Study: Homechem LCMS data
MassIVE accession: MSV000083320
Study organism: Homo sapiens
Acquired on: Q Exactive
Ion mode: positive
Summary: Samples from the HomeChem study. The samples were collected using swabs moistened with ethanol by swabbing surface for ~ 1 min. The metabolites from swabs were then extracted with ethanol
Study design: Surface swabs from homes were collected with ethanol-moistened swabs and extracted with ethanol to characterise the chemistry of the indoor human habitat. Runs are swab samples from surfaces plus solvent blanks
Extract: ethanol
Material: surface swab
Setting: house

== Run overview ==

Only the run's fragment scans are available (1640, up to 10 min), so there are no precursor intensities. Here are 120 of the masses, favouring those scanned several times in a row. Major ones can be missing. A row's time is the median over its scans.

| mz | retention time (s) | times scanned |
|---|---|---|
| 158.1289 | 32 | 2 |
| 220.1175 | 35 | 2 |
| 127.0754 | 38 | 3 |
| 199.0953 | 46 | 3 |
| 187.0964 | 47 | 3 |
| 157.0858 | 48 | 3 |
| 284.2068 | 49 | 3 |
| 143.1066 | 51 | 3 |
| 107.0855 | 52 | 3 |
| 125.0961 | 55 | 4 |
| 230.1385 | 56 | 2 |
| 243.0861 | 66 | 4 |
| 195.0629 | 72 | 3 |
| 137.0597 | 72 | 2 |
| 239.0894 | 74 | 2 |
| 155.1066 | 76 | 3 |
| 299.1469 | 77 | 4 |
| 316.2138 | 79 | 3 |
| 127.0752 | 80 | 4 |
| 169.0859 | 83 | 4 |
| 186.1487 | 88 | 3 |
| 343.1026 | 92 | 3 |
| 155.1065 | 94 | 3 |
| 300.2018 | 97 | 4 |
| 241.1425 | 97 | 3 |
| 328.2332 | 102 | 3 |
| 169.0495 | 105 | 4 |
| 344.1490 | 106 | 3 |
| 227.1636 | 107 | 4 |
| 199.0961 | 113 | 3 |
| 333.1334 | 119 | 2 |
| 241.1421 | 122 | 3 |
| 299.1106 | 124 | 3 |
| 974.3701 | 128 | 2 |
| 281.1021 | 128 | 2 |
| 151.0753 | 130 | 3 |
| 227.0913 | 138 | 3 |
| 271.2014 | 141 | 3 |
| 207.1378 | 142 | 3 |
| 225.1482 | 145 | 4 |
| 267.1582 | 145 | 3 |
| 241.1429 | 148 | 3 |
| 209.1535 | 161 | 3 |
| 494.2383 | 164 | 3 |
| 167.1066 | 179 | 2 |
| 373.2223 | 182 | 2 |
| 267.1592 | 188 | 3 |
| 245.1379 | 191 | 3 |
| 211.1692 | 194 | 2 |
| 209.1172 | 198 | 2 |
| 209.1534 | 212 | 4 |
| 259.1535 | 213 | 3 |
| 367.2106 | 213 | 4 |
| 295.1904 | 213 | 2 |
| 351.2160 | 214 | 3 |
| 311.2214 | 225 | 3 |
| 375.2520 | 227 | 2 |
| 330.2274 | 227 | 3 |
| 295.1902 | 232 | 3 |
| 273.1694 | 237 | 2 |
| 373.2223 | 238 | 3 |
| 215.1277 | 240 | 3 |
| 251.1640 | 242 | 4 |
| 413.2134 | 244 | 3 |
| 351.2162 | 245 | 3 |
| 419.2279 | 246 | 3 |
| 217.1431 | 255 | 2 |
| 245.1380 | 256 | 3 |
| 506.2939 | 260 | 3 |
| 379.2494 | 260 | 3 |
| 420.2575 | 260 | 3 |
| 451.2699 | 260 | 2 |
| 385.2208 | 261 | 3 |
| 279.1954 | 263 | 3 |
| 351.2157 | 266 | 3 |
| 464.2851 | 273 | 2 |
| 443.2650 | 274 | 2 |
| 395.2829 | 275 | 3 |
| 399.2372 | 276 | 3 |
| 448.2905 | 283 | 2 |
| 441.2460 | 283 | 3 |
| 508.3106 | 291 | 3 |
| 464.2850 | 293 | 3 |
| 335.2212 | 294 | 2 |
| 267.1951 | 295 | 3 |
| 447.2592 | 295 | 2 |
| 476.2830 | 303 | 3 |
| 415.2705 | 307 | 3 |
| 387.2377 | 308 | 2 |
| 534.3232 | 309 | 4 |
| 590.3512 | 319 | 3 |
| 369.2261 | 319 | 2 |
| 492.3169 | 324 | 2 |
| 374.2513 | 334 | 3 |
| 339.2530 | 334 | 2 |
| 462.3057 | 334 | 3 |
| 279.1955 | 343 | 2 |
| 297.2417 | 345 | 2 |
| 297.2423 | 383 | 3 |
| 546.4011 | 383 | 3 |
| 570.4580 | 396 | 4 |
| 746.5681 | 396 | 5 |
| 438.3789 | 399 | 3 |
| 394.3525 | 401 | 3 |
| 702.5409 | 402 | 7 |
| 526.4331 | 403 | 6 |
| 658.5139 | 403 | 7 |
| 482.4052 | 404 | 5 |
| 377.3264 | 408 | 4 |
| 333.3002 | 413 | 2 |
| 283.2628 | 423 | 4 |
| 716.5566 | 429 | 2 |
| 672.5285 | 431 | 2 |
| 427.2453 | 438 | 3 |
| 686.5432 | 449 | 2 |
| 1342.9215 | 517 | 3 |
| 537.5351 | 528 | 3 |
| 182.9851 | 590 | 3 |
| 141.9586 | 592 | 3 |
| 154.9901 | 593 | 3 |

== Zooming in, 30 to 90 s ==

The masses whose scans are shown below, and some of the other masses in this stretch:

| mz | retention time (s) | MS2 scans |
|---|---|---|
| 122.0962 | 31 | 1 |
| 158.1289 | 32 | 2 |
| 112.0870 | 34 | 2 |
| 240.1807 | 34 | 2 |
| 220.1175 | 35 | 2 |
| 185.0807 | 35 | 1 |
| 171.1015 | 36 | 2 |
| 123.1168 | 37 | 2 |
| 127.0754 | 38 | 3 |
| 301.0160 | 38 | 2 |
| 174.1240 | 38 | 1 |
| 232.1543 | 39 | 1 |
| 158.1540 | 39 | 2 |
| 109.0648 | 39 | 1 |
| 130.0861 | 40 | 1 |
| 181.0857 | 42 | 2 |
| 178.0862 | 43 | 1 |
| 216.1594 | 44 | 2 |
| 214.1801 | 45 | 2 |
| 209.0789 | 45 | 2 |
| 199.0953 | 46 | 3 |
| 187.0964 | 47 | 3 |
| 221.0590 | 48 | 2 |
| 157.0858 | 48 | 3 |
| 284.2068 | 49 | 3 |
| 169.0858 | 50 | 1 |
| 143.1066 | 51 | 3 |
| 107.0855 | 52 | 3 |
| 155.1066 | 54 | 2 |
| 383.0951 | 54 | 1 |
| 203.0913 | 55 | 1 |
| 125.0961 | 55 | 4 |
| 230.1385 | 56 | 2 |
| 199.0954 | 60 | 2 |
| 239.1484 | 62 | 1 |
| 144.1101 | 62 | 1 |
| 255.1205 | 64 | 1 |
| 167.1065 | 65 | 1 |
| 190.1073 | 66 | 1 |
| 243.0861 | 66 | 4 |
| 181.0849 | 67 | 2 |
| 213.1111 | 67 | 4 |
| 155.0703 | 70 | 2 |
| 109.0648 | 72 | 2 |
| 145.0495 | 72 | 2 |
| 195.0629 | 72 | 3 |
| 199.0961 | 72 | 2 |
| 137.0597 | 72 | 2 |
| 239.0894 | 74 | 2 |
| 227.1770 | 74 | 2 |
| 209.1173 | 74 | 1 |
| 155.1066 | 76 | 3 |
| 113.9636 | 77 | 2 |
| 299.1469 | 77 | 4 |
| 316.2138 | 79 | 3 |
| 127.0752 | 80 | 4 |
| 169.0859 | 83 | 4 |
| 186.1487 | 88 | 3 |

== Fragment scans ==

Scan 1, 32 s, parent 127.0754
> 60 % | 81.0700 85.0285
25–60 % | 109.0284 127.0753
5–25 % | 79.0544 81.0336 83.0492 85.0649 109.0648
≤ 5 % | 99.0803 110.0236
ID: Composition C7H11O2+; not identified further.
Assigned peaks: 79.0544: C6H7+ loss of CH4O2; 81.0336: C5H5O+ loss of C2H6O; 81.0700: C6H9+ loss of CH2O2; 83.0492: C5H7O+ loss of C2H4O; 85.0285: C4H5O2+ loss of C3H6; 85.0649: C5H9O+ loss of C2H2O; 99.0803: C6H11O+ loss of CO; 109.0648: C7H9O+ loss of H2O; 127.0753: C7H11O2+ (precursor)

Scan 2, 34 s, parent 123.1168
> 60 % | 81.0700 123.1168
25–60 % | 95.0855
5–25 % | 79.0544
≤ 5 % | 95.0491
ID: Composition C9H15+; not identified further.
Assigned peaks: 79.0544: C6H7+ loss of C3H8; 81.0700: C6H9+ loss of C3H6; 95.0855: C7H11+ loss of C2H4; 123.1168: C9H15+ (precursor)

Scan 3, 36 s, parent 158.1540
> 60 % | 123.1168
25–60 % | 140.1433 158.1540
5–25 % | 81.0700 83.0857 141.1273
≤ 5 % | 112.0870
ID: Ion C9H20NO+, likely [M+H]+ of C9H19NO; structure open.
Chance of each structure for C9H19NO [M+H]+: 9-aminononan-2-one, CC(=O)CCCCCCCN (0.14); 3-amino-3,5,5-trimethylcyclohexan-1-ol, CC1(C)CC(O)CC(C)(N)C1 (0.09); 2,2,6,6-Tetramethyl-4-piperidinol, CC1(C)CC(O)CC(C)(C)N1 (0.04); other (0.73)
Assigned peaks: 81.0700: C6H9+; 83.0857: C6H11+ loss of C3H9NO; 123.1168: C9H15+ loss of H2O + NH3; 140.1433: C9H18N+ loss of H2O; 141.1273: C9H17O+ loss of NH3; 158.1540: C9H20NO+ (precursor)

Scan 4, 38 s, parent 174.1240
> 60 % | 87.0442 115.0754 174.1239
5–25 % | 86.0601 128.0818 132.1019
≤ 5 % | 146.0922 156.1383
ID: Ion C7H16N3O2+, likely [M+H]+ of C7H15N3O2; structure open. Likely class: Carboxylic acids and derivatives.
Chance of each structure for C7H15N3O2 [M+H]+: ethyl 4-(diaminomethylideneamino)butanoate, CCOC(=O)CCCNC(=N)N (in silico) (0.17); other (0.83)
Assigned peaks: 86.0601: C4H8NO+ loss of C3H8N2O; 87.0442: C4H7O2+ loss of C3H9N3; 115.0754: C6H11O2+ loss of CH5N3; 128.0818: C5H10N3O+ loss of C2H6O; 132.1019: C6H14NO2+ loss of CH2N2; 174.1239: C7H16N3O2+ (precursor)

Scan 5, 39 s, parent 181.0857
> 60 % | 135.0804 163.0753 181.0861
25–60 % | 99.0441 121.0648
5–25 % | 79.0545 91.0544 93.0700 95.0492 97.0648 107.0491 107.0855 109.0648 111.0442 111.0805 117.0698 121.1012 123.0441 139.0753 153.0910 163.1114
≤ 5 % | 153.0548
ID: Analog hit: 3,4-dihydroxyphenylglycol | OCC(O)c1ccc(O)c(O)c1 | [M+H-H2O]+ | delta +28.0313 | +C2H4. That gives C10H13O3+. The scaffold is a hypothesis.
Assigned peaks: 79.0545: C6H7+; 93.0700: C7H9+ loss of C3H4O3; 95.0492: C6H7O+ loss of C4H6O2; 97.0648: C6H9O+ loss of C4H4O2; 107.0491: C7H7O+ loss of C3H6O2; 107.0855: C8H11+ loss of C2H2O3; 111.0442: C6H7O2+ loss of C4H6O; 111.0805: C7H11O+ loss of C3H2O2; 121.0648: C8H9O+ loss of C2H4O2; 123.0441: C7H7O2+ loss of C3H6O; 139.0753: C8H11O2+ loss of C2H2O; 153.0548: C8H9O3+ loss of C2H4; 153.0910: C9H13O2+ loss of CO; 163.0753: C10H11O2+ loss of H2O; 181.0861: C10H13O3+ (precursor)

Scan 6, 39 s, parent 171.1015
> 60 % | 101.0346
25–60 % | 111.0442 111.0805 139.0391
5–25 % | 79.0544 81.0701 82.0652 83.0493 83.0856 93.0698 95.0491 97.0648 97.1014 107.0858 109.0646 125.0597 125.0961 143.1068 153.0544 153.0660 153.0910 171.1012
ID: Ion C9H15O3+, likely [M+H]+ of C9H14O3; structure open.
Chance of each structure for C9H14O3 [M+H]+: 4-hydroxybut-2-enyl 2-methylbut-2-enoate, CC=C(C)C(=O)OCC=CCO (0.16); 4-hydroxybut-2-enyl 3-methylbut-2-enoate, CC(C)=CC(=O)OCC=CCO (0.06); other (0.78)
Assigned peaks: 79.0544: C6H7+ loss of C3H8O3; 81.0701: C6H9+ loss of C3H6O3; 83.0493: C5H7O+ loss of C4H8O2; 83.0856: C6H11+ loss of C3H4O3; 93.0698: C7H9+ loss of C2H6O3; 95.0491: C6H7O+ loss of C3H8O2; 97.0648: C6H9O+ loss of C3H6O2; 97.1014: C7H13+ loss of C2H2O3; 107.0858: C8H11+ loss of CH2O2 + H2O; 109.0646: C7H9O+ loss of C2H6O2; 111.0442: C6H7O2+ loss of C3H8O; 111.0805: C7H11O+ loss of C2H4O2; 125.0597: C7H9O2+ loss of C2H6O; 143.1068: C8H15O2+ loss of CO; 153.0910: C9H13O2+ loss of H2O; 171.1012: C9H15O3+ (precursor)

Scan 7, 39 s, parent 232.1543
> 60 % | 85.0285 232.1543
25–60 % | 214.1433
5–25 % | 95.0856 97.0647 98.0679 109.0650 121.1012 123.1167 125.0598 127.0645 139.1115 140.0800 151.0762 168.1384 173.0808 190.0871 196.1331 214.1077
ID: Composition C11H22NO4+; not identified further.
Assigned peaks: 85.0285: C4H5O2+; 95.0856: C7H11+; 97.0647: C6H9O+; 109.0650: C7H9O+; 123.1167: C9H15+; 125.0598: C7H9O2+; 139.1115: C9H15O+ loss of C2H7NO3; 151.0762: C9H11O2+; 168.1384: C10H18NO+ loss of CH2O2 + H2O; 173.0808: C8H13O4+ loss of C3H9N; 196.1331: C11H18NO2+ loss of 2 H2O; 214.1433: C11H20NO3+ loss of H2O; 232.1543: C11H22NO4+ (precursor)

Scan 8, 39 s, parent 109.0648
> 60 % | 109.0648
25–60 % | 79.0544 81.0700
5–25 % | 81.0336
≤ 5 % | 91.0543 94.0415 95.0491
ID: Composition C7H9O+; not identified further.
Assigned peaks: 79.0544: C6H7+ loss of CH2O; 81.0336: C5H5O+ loss of C2H4; 81.0700: C6H9+ loss of CO; 91.0543: C7H7+ loss of H2O; 95.0491: C6H7O+ loss of CH2; 109.0648: C7H9O+ (precursor)

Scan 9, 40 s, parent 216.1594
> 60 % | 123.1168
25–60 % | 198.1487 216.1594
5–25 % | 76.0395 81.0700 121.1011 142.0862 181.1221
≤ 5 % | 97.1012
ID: Ion C11H22NO3+, likely [M+H]+ of C11H21NO3; structure open.
Assigned peaks: 76.0395: C2H6NO2+; 81.0700: C6H9+; 123.1168: C9H15+ loss of C2H7NO3; 142.0862: C7H12NO2+ loss of C4H10O; 181.1221: C11H17O2+ loss of H2O + NH3; 198.1487: C11H20NO2+ loss of H2O; 216.1594: C11H22NO3+ (precursor)

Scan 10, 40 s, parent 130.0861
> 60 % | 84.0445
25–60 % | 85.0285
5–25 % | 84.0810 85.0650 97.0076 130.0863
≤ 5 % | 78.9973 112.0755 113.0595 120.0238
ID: Composition C6H12NO2+; not identified further.
Assigned peaks: 84.0445: C4H6NO+ loss of C2H6O; 84.0810: C5H10N+ loss of CH2O2; 85.0285: C4H5O2+ loss of C2H7N; 85.0650: C5H9O+ loss of CH3NO; 130.0863: C6H12NO2+ (precursor)

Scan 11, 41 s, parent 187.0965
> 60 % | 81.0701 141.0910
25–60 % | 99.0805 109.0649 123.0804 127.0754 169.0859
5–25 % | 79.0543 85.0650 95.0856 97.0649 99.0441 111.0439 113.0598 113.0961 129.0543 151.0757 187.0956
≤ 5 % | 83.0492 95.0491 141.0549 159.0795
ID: Ion C9H15O4+, likely [M+H]+ of C9H14O4; structure open.
Assigned peaks: 79.0543: C6H7+; 81.0701: C6H9+; 83.0492: C5H7O+; 85.0650: C5H9O+; 95.0856: C7H11+ loss of C2H4O4; 97.0649: C6H9O+ loss of C3H6O3; 99.0441: C5H7O2+ loss of C4H8O2; 99.0805: C6H11O+ loss of C3H4O3; 109.0649: C7H9O+ loss of C2H6O3; 111.0439: C6H7O2+ loss of C3H8O2; 113.0598: C6H9O2+ loss of C3H6O2; 113.0961: C7H13O+ loss of C2H2O3; 123.0804: C8H11O+ loss of CH2O2 + H2O; 127.0754: C7H11O2+ loss of C2H4O2; 129.0543: C6H9O3+ loss of C3H6O; 141.0910: C8H13O2+ loss of CH2O2; 151.0757: C9H11O2+ loss of 2 H2O; 169.0859: C9H13O3+ loss of H2O; 187.0956: C9H15O4+ (precursor)

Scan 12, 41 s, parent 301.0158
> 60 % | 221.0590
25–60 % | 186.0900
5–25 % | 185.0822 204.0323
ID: Formula candidates: C10H10ClN4O3S+, score 0.36. Neutral losses: SO3 to 221.0590.

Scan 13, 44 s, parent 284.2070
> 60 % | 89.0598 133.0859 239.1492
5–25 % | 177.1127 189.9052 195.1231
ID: [M+NH4]+ of C12H26O6; best candidate, uncertain: 3,6,9,12,15-Pentaoxaheptadecan-1-ol, CCOCCOCCOCCOCCOCCO. Likely class: Organooxygen compounds.
Chance of each structure for C12H26O6 [M+NH4]+: 3,6,9,12,15-Pentaoxaheptadecan-1-ol, CCOCCOCCOCCOCCOCCO (0.55); other (0.45)
Assigned peaks: 89.0598: C4H9O2+; 133.0859: C6H13O3+; 195.1231: C8H19O5+ loss of C4H11NO; 239.1492: C10H23O6+ loss of C2H7N

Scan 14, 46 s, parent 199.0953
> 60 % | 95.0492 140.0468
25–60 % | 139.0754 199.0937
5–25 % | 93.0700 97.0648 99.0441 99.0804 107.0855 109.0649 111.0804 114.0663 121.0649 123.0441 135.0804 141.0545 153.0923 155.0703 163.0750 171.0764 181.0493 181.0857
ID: Neutral losses: H2O to 181.0857. By mass alone: 171.0764 C7H11N2O3+, 155.0703 C8H11O3+, 141.0545 C7H9O3+, 123.0441 C7H7O2+, 121.0649 C8H9O+, 114.0663 C4H8N3O+, 111.0804 C7H11O+, 109.0649 C7H9O+, 107.0855 C8H11+, 99.0804 C6H11O+, 99.0441 C5H7O2+, 97.0648 C6H9O+, 95.0492 C6H7O+, 93.0700 C7H9+.

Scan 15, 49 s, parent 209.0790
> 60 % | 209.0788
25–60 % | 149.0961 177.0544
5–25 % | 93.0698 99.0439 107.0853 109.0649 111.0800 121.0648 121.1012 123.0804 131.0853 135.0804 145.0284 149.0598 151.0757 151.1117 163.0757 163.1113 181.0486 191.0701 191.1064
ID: Appears at about the same time as scan 11, and the two masses fit one molecule, C9H14O4, as [M+H]+ there and [M+Na]+ here. So this ion is probably C9H14NaO4+.
Assigned peaks: 93.0698: C7H9+; 99.0439: C5H7O2+; 107.0853: C8H11+; 109.0649: C7H9O+; 111.0800: C7H11O+ loss of C2H3NaO3; 121.0648: C8H9O+; 123.0804: C8H11O+ loss of CH3NaO3; 149.0598: C9H9O2+; 151.0757: C9H11O2+; 209.0788: C9H14NaO4+ (precursor)

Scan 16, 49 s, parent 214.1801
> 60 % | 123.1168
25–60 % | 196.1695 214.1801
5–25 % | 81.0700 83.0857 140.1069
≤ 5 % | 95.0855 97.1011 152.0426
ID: Composition C12H24NO2+; not identified further.
Assigned peaks: 81.0700: C6H9+; 83.0857: C6H11+; 97.1011: C7H13+; 123.1168: C9H15+ loss of C3H9NO2; 140.1069: C8H14NO+ loss of C4H10O; 196.1695: C12H22NO+ loss of H2O; 214.1801: C12H24NO2+ (precursor)

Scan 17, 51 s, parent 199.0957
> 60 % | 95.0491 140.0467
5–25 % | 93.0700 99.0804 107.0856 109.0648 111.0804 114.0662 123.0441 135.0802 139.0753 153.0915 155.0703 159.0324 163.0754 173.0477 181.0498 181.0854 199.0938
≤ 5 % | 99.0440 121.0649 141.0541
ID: Ion C10H15O4+, likely [M+H]+ of C10H14O4; structure open. A better scan would help confirm this.
Assigned peaks: 93.0700: C7H9+; 95.0491: C6H7O+; 99.0440: C5H7O2+; 99.0804: C6H11O+; 107.0856: C8H11+ loss of C2H4O4; 109.0648: C7H9O+ loss of C3H6O3; 111.0804: C7H11O+ loss of C3H4O3; 121.0649: C8H9O+ loss of C2H6O3; 123.0441: C7H7O2+ loss of C3H8O2; 139.0753: C8H11O2+ loss of C2H4O2; 140.0467: C7H8O3+•; 141.0541: C7H9O3+ loss of C3H6O; 153.0915: C9H13O2+ loss of CH2O2; 155.0703: C8H11O3+ loss of C2H4O; 163.0754: C10H11O2+ loss of 2 H2O; 181.0854: C10H13O3+ loss of H2O

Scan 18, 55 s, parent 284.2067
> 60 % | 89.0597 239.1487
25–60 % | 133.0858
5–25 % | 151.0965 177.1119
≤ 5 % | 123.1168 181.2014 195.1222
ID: [M+NH4]+ of C12H26O6; best candidate, uncertain: 3,6,9,12,15-Pentaoxaheptadecan-1-ol, CCOCCOCCOCCOCCOCCO. Likely class: Organooxygen compounds.
Chance of each structure for C12H26O6 [M+NH4]+: 3,6,9,12,15-Pentaoxaheptadecan-1-ol, CCOCCOCCOCCOCCOCCO (0.55); other (0.45)
Assigned peaks: 89.0597: C4H9O2+; 133.0858: C6H13O3+; 151.0965: C6H15O4+; 239.1487: C10H23O6+ loss of C2H7N

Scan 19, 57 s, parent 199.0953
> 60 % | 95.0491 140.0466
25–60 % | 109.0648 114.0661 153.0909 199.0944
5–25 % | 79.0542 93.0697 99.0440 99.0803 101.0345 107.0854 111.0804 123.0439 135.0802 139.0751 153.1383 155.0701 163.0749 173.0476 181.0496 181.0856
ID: Ion C10H15O4+, likely [M+H]+ of C10H14O4; structure open. A better scan would help confirm this.
Assigned peaks: 79.0542: C6H7+; 93.0697: C7H9+; 95.0491: C6H7O+; 99.0440: C5H7O2+; 99.0803: C6H11O+; 107.0854: C8H11+ loss of C2H4O4; 109.0648: C7H9O+ loss of C3H6O3; 111.0804: C7H11O+ loss of C3H4O3; 123.0439: C7H7O2+ loss of C3H8O2; 139.0751: C8H11O2+ loss of C2H4O2; 140.0466: C7H8O3+•; 153.0909: C9H13O2+ loss of CH2O2; 155.0701: C8H11O3+ loss of C2H4O; 163.0749: C10H11O2+ loss of 2 H2O; 181.0856: C10H13O3+ loss of H2O; 199.0944: C10H15O4+ (precursor)

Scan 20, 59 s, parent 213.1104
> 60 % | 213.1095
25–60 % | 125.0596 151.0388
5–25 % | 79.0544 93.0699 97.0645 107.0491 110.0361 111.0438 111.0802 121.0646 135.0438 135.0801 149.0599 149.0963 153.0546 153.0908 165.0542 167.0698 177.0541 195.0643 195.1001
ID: Ion formula probably C9H18NaO4+. A better scan would help confirm this.

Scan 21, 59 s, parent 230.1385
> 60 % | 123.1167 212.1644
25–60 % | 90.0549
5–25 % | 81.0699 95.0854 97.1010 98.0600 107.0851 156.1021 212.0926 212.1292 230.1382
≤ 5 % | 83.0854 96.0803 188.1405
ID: Composition C11H20NO4+; not identified further.
Assigned peaks: 81.0699: C6H9+; 83.0854: C6H11+; 90.0549: C3H8NO2+; 95.0854: C7H11+; 97.1010: C7H13+; 98.0600: C5H8NO+; 107.0851: C8H11+; 123.1167: C9H15+; 156.1021: C8H14NO2+ loss of C3H6O2; 230.1382: C11H20NO4+ (precursor)

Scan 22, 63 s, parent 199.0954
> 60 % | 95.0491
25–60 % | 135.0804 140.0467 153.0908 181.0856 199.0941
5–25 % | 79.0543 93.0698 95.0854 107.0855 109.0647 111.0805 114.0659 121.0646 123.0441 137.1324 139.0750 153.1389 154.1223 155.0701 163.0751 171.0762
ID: Ion C10H15O4+, likely [M+H]+ of C10H14O4; structure open.
Assigned peaks: 79.0543: C6H7+; 93.0698: C7H9+; 95.0491: C6H7O+; 95.0854: C7H11+; 107.0855: C8H11+ loss of C2H4O4; 109.0647: C7H9O+ loss of C3H6O3; 111.0805: C7H11O+ loss of C3H4O3; 121.0646: C8H9O+ loss of C2H6O3; 123.0441: C7H7O2+ loss of C3H8O2; 139.0750: C8H11O2+ loss of C2H4O2; 140.0467: C7H8O3+•; 153.0908: C9H13O2+ loss of CH2O2; 155.0701: C8H11O3+ loss of C2H4O; 163.0751: C10H11O2+ loss of 2 H2O; 181.0856: C10H13O3+ loss of H2O; 199.0941: C10H15O4+ (precursor)

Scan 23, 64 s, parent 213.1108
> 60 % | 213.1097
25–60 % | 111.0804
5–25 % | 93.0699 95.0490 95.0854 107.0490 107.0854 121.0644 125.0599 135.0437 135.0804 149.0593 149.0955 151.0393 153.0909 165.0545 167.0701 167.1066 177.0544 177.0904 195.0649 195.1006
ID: Neutral losses: H2O to 195.1006, 2 H2O to 177.0904, C2H6O to 167.0701, CH2O2 + H2O to 149.0955. By mass alone: 125.0599 C7H9O2+, 111.0804 C7H11O+, 107.0854 C8H11+, 107.0490 C7H7O+, 95.0854 C7H11+, 95.0490 C6H7O+, 93.0699 C7H9+.

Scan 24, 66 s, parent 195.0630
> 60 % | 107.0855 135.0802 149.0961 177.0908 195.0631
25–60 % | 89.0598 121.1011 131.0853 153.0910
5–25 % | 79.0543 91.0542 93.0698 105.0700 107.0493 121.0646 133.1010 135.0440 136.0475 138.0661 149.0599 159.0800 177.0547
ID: Ion formula probably C8H12NaO4+.

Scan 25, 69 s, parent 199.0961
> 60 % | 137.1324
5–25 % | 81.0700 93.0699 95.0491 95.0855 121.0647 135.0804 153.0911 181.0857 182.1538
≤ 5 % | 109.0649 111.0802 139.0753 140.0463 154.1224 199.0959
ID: Composition C10H15O4+; not identified further.

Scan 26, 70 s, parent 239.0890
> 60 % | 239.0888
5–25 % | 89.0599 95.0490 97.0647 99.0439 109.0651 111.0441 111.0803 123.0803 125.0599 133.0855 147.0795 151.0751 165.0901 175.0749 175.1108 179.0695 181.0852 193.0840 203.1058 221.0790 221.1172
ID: Ion C10H16NaO5+, likely [M+Na]+ of C10H16O5; structure open. A better scan would help confirm this.
Assigned peaks: 89.0599: C4H9O2+; 95.0490: C6H7O+; 97.0647: C6H9O+; 99.0439: C5H7O2+; 109.0651: C7H9O+; 111.0441: C6H7O2+; 111.0803: C7H11O+; 123.0803: C8H11O+; 125.0599: C7H9O2+; 133.0855: C6H13O3+; 147.0795: C10H11O+; 151.0751: C9H11O2+; 165.0901: C10H13O2+; 179.0695: C10H11O3+; 181.0852: C10H13O3+; 193.0840: C9H14NaO3+ loss of CH2O2; 221.0790: C10H14NaO4+ loss of H2O; 239.0888: C10H16NaO5+ (precursor)

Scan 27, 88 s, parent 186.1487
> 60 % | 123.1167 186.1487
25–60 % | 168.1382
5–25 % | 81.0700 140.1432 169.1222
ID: Composition C10H20NO2+; not identified further.
Assigned peaks: 81.0700: C6H9+; 123.1167: C9H15+ loss of CH5NO2; 140.1432: C9H18N+ loss of CH2O2; 168.1382: C10H18NO+ loss of H2O; 169.1222: C10H17O2+ loss of NH3; 186.1487: C10H20NO2+ (precursor)

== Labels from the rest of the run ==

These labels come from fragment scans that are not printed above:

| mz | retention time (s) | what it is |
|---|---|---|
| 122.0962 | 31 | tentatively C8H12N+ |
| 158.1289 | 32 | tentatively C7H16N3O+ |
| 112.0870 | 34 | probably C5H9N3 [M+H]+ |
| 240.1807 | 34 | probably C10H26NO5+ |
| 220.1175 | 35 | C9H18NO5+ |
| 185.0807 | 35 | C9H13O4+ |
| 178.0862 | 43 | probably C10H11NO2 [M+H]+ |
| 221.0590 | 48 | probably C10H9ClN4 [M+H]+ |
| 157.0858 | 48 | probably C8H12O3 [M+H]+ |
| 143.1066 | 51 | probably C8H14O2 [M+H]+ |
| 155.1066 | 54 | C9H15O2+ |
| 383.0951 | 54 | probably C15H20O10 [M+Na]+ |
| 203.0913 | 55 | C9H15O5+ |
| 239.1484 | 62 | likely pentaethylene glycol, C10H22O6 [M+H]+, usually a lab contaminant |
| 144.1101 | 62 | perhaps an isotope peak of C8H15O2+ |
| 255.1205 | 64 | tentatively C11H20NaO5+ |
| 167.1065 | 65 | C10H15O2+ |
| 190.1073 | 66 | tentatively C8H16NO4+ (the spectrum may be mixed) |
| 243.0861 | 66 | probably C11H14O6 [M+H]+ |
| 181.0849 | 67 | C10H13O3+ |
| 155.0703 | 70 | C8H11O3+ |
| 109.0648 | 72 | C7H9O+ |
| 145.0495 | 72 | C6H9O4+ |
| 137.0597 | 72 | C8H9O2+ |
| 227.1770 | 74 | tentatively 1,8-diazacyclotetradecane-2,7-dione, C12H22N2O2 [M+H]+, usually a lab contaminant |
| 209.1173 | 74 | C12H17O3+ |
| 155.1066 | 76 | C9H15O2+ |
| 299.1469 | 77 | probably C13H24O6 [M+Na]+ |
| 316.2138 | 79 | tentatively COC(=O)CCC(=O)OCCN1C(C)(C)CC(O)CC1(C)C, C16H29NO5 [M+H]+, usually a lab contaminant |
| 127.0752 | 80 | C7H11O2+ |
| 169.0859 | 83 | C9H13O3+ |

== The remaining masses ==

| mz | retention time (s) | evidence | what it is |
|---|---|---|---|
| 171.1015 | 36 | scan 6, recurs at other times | probably C9H14O3 [M+H]+ (perhaps background, or a peak's tail) |
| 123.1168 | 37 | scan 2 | C9H15+ |
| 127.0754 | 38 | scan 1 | C7H11O2+ |
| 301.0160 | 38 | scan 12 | unassigned |
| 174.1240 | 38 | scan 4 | probably C7H15N3O2 [M+H]+ |
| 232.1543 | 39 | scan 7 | C11H22NO4+ |
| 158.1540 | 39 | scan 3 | probably C9H19NO [M+H]+ |
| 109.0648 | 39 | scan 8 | C7H9O+ |
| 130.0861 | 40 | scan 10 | C6H12NO2+ |
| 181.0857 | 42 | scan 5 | C10H13O3+ |
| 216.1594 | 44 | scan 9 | probably C11H21NO3 [M+H]+ |
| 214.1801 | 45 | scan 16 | C12H24NO2+ |
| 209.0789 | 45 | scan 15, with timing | probably [M+Na]+ of the molecule that gives 187.0964 (C9H14O4) |
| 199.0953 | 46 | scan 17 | probably C10H14O4 [M+H]+ |
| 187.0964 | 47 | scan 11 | probably C9H14O4 [M+H]+ |
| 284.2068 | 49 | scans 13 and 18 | tentatively 3,6,9,12,15-Pentaoxaheptadecan-1-ol, C12H26O6 [M+NH4]+, usually a lab contaminant |
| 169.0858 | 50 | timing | probably [M+H-H2O]+ of the molecule that gives 187.0964 (C9H14O4) |
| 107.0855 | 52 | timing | probably [M+H-2H2O]+ of the molecule that gives 143.1066 (C8H14O2) |
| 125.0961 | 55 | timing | probably [M+H-H2O]+ of the molecule that gives 143.1066 (C8H14O2) |
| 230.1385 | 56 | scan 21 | C11H20NO4+ |
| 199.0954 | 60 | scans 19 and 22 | probably C10H14O4 [M+H]+ |
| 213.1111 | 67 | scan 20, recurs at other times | tentatively C9H18NaO4+ (perhaps background, or a peak's tail) |
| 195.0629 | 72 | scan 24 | tentatively C8H12NaO4+ |
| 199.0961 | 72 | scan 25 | probably C10H15O4+ |
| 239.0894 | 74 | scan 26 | probably C10H16O5 [M+Na]+ |
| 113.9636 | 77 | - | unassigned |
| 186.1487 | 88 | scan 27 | C10H20NO2+ |

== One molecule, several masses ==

- At 47 s, 3 masses probably come from one molecule, C9H14O4: 187.0964 [M+H]+, 209.0789 [M+Na]+ and 169.0858 [M+H-H2O]+.
- At 51 s, 3 masses probably come from one molecule, C8H14O2: 143.1066 [M+H]+, 125.0961 [M+H-H2O]+ and 107.0855 [M+H-2H2O]+.